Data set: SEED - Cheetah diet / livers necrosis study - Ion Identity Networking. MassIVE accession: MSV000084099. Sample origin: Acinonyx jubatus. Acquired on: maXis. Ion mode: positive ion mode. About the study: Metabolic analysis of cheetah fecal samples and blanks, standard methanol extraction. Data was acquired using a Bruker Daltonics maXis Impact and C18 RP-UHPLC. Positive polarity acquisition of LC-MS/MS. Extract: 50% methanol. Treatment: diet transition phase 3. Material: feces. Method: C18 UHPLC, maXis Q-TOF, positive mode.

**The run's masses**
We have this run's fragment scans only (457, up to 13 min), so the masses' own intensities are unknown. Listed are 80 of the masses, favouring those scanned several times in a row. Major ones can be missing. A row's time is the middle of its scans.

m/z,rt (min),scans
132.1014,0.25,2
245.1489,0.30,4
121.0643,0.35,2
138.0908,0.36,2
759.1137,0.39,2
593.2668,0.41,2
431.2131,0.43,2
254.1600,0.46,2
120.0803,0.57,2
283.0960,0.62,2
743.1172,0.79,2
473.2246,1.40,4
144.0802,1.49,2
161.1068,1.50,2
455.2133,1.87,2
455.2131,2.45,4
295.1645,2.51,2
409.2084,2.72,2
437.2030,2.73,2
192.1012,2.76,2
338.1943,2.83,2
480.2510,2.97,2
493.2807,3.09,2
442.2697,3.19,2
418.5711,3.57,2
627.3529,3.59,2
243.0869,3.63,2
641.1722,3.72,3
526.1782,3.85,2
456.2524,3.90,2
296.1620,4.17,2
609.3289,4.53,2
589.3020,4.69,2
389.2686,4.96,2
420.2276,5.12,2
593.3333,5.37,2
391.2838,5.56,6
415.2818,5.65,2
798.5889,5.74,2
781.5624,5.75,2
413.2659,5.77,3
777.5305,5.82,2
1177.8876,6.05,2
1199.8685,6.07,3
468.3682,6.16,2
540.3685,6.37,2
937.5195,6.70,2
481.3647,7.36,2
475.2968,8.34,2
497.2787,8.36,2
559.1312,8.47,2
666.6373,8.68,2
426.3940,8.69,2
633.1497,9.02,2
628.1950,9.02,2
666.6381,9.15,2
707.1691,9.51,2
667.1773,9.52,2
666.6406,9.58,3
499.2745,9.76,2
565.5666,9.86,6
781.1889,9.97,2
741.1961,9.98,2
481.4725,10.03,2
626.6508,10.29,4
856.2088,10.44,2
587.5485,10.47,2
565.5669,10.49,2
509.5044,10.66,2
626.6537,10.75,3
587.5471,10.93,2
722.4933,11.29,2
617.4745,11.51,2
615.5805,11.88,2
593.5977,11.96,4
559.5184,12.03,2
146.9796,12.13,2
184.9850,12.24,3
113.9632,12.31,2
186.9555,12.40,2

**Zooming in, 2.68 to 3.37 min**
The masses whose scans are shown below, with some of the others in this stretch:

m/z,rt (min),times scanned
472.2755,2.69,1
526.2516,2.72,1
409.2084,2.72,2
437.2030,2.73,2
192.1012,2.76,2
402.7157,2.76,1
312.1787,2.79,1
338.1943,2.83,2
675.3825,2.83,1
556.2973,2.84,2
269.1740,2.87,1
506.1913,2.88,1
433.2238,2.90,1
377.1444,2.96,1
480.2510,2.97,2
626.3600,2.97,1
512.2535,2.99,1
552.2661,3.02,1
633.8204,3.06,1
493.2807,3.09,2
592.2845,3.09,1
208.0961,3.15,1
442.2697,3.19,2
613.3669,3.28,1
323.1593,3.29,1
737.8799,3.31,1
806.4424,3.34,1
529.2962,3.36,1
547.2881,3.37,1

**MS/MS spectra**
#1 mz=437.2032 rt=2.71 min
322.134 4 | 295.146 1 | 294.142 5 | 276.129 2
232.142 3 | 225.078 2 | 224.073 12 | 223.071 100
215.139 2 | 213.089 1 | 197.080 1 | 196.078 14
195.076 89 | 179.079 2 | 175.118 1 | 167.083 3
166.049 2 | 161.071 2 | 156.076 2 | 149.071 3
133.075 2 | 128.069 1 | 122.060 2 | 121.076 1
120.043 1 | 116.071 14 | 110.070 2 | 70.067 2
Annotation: Tentative composition C20H29N4O7+.
Peak formulas, by exact mass: 294.142 C14H20N3O4+; 223.071 C10H11N2O4+; 195.076 C9H11N2O3+; 116.071 C5H10NO2+

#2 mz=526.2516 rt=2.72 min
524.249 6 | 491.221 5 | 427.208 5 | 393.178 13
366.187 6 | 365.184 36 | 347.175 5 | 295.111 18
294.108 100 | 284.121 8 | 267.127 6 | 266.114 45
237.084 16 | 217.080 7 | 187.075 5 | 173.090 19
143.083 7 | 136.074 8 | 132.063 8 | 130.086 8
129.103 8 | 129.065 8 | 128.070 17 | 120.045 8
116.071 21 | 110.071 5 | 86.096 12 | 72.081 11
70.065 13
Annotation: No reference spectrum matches. No confident formula. Low-mass fragments fit 130.086 C6H12NO2+, 129.065 C5H9N2O2+, 116.071 C5H10NO2+, 110.071 C5H8N3+, 86.096 C5H12N+, 72.081 C4H10N+, 70.065 C4H8N+.

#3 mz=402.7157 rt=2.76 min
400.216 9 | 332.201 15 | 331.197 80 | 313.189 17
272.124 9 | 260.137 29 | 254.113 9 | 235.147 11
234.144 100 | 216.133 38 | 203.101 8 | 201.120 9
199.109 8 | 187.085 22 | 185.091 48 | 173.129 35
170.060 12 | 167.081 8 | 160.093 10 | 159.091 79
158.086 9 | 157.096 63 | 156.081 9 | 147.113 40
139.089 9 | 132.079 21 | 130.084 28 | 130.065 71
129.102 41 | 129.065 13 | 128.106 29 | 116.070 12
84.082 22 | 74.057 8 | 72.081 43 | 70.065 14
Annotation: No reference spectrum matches. No confident formula. Low-mass fragments fit 159.091 C10H11N2+, 130.065 C9H8N+, 129.065 C5H9N2O2+, 116.070 C5H10NO2+, 70.065 C4H8N+. Possible markers: 159.091 (tryptophan immonium), 130.065 (indole methylene).

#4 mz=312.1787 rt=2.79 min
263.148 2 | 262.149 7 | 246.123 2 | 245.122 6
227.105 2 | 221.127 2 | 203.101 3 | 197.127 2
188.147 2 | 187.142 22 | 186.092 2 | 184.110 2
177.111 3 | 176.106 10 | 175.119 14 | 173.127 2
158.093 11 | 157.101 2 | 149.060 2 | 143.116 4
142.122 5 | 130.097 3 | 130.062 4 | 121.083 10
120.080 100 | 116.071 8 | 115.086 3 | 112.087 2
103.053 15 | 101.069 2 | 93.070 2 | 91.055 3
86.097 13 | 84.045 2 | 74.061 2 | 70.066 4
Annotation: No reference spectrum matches. Formula candidates: C16H26NO5+ 0.08. Low-mass fragments fit 142.122 C8H16NO+, 120.080 C8H10N+, 103.053 C8H7+, 86.097 C5H12N+. Possible markers: 120.080 (phenylalanine immonium).

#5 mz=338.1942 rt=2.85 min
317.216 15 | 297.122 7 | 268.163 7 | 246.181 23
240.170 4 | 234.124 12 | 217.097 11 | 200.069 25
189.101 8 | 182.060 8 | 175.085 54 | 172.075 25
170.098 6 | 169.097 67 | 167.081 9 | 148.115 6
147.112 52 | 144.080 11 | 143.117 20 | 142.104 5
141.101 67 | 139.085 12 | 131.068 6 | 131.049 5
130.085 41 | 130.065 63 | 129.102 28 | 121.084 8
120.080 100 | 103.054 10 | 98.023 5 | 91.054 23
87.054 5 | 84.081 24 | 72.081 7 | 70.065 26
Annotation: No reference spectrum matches. No confident formula. Low-mass fragments fit 147.112 C6H15N2O2+, 144.080 C10H10N+, 130.065 C9H8N+, 129.102 C6H13N2O+, 120.080 C8H10N+, 103.054 C8H7+, 91.054 C7H7+, 87.054 C3H7N2O+, 84.081 C5H10N+, 72.081 C4H10N+, 70.065 C4H8N+. Possible markers: 130.065 (indole methylene), 120.080 (phenylalanine immonium), 91.054 (benzyl or tropylium).

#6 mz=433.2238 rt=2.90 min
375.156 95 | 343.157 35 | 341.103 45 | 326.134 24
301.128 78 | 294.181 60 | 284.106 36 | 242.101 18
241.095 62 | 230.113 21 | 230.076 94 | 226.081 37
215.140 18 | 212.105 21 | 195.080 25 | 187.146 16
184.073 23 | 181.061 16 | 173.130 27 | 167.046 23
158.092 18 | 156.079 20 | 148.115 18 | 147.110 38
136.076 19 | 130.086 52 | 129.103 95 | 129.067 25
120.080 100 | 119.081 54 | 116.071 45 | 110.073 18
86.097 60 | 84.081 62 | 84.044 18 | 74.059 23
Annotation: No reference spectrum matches. No confident formula. Low-mass fragments fit 136.076 C8H10NO+, 120.080 C8H10N+, 119.081 C4H11N2O2+, 116.071 C5H10NO2+, 86.097 C5H12N+, 84.081 C5H10N+, 84.044 C4H6NO+, 74.059 C3H8NO+. Possible markers: 136.076 (tyrosine immonium), 120.080 (phenylalanine immonium), 84.081 (lysine or pipecolate immonium).

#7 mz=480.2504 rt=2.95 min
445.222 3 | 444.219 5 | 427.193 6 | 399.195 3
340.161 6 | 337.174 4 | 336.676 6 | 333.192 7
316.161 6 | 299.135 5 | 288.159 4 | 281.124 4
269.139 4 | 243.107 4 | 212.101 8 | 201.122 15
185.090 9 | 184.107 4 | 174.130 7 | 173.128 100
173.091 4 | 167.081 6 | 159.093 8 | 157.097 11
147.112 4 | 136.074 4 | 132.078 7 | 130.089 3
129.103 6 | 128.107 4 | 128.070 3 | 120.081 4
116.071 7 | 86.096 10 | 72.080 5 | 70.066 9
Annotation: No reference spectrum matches. No confident formula. Low-mass fragments fit 157.097 C7H13N2O2+, 116.071 C5H10NO2+, 86.096 C5H12N+, 70.066 C4H8N+.

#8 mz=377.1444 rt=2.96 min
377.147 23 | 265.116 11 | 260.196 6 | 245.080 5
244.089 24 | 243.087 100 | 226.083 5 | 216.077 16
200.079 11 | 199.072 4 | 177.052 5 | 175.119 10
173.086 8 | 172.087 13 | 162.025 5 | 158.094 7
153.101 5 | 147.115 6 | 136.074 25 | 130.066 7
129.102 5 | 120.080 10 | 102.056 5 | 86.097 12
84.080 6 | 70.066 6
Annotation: [M+H]+ of C17H20N4O6, probably Riboflavin, Cc1cc2nc3c(=O)[nH]c(=O)nc-3n(CC(O)C(O)C(O)CO)c2cc1C. Class: Pteridines and derivatives.
Candidates for C17H20N4O6 [M+H]+, with the chance of each: Riboflavin, Cc1cc2nc3c(=O)[nH]c(=O)nc-3n(CC(O)C(O)C(O)CO)c2cc1C 86%; something else 14%
Peak formulas, by exact mass: 377.147 C17H21N4O6+ precursor; 243.087 C12H11N4O2+ from *n1c2nc(=O)[nH]c(=O)c-2nc2cc(C)c(C)cc21; 216.077 C11H10N3O2+; 200.079 C8H12N2O4+•; 175.119 C6H15N4O2+; 172.087 C10H10N3+; 153.101 C8H13N2O+; 147.115 C11H15+; 136.074 C6H8N4+•; 129.102 C6H13N2O+; 120.080 C8H10N+; 86.097 C5H12N+; 84.080 C5H10N+

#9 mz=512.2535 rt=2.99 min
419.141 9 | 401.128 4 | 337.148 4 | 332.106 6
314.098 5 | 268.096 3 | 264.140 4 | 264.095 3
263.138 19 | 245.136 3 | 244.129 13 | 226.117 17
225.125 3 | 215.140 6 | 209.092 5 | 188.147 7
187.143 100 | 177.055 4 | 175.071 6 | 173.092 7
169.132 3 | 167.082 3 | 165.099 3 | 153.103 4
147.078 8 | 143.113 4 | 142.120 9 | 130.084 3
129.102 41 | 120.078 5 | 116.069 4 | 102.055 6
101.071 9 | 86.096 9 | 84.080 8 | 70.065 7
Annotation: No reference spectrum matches. No confident formula. Low-mass fragments fit 102.055 C4H8NO2+, 101.071 C4H9N2O+, 86.096 C5H12N+, 84.080 C5H10N+, 70.065 C4H8N+.

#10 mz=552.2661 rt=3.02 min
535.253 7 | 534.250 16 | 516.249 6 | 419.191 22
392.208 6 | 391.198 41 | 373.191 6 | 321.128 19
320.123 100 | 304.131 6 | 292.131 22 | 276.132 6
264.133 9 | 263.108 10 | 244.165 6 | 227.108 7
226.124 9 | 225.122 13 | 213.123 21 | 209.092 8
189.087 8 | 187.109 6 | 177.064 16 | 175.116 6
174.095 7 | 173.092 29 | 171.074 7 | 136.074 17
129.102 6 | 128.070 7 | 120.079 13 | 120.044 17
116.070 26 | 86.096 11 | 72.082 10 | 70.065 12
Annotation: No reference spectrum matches. No confident formula. Low-mass fragments fit 129.102 C6H13N2O+, 128.070 C6H10NO2+, 116.070 C5H10NO2+, 86.096 C5H12N+, 70.065 C4H8N+.

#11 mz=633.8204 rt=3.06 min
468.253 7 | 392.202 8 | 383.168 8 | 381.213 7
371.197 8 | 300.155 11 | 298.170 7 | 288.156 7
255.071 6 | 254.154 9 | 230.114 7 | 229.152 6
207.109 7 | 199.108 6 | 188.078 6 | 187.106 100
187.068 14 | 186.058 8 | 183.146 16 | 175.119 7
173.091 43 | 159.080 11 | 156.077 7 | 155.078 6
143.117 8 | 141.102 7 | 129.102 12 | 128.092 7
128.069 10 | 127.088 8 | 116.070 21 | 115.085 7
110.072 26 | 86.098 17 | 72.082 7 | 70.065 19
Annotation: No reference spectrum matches. No confident formula. Low-mass fragments fit 173.091 C7H13N2O3+, 141.102 C7H13N2O+, 129.102 C6H13N2O+, 116.070 C5H10NO2+, 70.065 C4H8N+. Possible markers: 70.065 (proline immonium).

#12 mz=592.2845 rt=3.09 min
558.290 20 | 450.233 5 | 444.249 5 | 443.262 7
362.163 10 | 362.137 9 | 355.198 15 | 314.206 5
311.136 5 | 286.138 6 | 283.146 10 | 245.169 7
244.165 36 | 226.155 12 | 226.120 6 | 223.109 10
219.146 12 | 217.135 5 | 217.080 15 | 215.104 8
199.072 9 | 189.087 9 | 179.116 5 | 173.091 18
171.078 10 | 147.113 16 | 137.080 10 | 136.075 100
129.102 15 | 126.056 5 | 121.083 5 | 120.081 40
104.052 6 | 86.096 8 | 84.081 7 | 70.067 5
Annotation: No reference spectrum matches. No confident formula. Low-mass fragments fit 173.091 C7H13N2O3+, 136.075 C8H10NO+, 129.102 C6H13N2O+, 120.081 C8H10N+, 86.096 C5H12N+, 84.081 C5H10N+. Possible markers: 136.075 (tyrosine immonium), 120.081 (phenylalanine immonium).

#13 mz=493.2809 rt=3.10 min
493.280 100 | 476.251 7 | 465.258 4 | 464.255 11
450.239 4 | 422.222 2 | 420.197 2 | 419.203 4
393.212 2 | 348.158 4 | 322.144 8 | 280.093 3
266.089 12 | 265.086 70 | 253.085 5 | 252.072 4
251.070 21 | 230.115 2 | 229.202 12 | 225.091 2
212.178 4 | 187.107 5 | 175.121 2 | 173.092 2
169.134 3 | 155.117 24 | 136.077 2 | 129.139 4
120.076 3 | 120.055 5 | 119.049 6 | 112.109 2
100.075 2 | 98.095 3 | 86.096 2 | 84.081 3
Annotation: [M+H]+ of C28H36N4O4; a weak lead is O=C1C2c3cc(ccc3OC2c2ccc(O)cc2)C2CC(O)=NCCCN1CCCCNCCCN2 or something close to it.
Candidates for C28H36N4O4 [M+H]+, with the chance of each: O=C1C2c3cc(ccc3OC2c2ccc(O)cc2)C2CC(O)=NCCCN1CCCCNCCCN2 35%; O=C1CC2NCCCNCCCCN(CCCN1)C(=O)C=Cc1ccc(O)c(c1)Oc1ccc2cc1 12%; O=C1CC2NCCCNCCCCN(CCCN1)C(=O)C1c3c(cccc32)OC1c1ccc(O)cc1 11%; O=C1CC2NCCCCNCCCN(CCCN1)C(=O)C1c3cc2ccc3OC1c1ccc(O)cc1 6%; something else 36%
Peak formulas, by exact mass: 493.280 C28H37N4O4+ precursor; 476.251 C28H34N3O4+; 348.158 C22H22NO3+; 265.086 C17H13O3+; 253.085 C16H13O3+; 251.070 C16H11O3+; 229.202 C11H25N4O+; 187.107 C8H15N2O3+; 155.117 C8H15N2O+; 129.139 C7H17N2+; 120.076 C3H10N3O2+; 120.055 C6H6N3+; 119.049 C8H7O+; 84.081 C5H10N+

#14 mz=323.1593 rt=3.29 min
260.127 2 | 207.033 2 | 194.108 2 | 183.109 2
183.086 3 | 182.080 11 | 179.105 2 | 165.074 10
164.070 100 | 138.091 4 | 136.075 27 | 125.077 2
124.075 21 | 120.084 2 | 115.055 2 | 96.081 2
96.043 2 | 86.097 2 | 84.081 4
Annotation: Tentative composition C16H23N2O5+.
Peak formulas, by exact mass: 182.080 C9H12NO3+; 164.070 C9H10NO2+; 138.091 C8H12NO+; 136.075 C8H10NO+; 124.075 C7H10NO+

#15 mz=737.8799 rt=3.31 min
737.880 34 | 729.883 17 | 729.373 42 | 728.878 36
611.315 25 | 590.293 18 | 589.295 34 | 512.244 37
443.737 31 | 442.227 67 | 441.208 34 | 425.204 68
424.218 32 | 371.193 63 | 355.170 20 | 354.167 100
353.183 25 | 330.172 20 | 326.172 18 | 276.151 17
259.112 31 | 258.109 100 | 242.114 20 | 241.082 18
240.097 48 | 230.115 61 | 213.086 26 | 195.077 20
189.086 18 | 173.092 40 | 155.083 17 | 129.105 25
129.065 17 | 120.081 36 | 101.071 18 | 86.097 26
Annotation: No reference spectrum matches. No confident formula. Low-mass fragments fit 173.092 C7H13N2O3+, 129.065 C5H9N2O2+, 120.081 C8H10N+, 101.071 C4H9N2O+. Possible markers: 120.081 (phenylalanine immonium).

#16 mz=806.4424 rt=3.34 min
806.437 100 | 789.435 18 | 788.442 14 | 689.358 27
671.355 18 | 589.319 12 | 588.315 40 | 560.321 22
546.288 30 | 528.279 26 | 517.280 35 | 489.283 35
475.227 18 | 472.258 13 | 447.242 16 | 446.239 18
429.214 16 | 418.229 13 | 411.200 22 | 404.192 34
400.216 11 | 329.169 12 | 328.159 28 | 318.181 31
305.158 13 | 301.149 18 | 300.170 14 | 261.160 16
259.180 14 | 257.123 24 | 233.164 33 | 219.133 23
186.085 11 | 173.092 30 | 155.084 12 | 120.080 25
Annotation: Tentative composition C37H60N9O11+.
Peak formulas, by exact mass: 806.437 C37H60N9O11+ precursor; 789.435 C37H59N9O10+•; 689.358 C32H49N8O9+; 671.355 C28H49N9O10+•; 300.170 C17H22N3O2+; 261.160 C15H21N2O2+; 259.180 C16H23N2O+; 233.164 C14H21N2O+; 219.133 C9H19N2O4+; 173.092 C7H13N2O3+; 120.080 C8H10N+

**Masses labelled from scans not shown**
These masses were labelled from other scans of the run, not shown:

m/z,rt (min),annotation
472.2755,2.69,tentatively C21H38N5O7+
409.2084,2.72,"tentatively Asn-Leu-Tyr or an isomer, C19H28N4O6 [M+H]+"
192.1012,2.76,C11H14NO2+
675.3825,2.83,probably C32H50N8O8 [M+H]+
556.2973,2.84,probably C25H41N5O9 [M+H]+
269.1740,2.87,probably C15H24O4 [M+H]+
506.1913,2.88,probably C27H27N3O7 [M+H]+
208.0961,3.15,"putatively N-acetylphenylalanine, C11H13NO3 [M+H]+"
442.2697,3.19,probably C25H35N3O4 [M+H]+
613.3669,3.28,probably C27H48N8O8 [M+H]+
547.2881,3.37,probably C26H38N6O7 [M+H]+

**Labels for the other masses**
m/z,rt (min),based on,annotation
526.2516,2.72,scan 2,unlabelled
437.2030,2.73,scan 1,tentatively C20H29N4O7+
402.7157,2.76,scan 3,unlabelled
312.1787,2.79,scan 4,unlabelled
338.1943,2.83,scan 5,unlabelled
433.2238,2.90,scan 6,unlabelled
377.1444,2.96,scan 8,"likely Riboflavin, C17H20N4O6 [M+H]+"
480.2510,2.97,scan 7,unlabelled
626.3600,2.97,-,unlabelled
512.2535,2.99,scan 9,unlabelled
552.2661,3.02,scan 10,unlabelled
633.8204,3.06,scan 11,unlabelled
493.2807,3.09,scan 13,"tentatively O=C1C2c3cc(ccc3OC2c2ccc(O)cc2)C2CC(O)=NCCCN1CCCCNCCCN2 or an isomer, C28H36N4O4 [M+H]+"
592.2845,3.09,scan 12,unlabelled
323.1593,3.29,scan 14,tentatively C16H23N2O5+
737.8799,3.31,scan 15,unlabelled
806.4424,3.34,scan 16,tentatively C37H60N9O11+
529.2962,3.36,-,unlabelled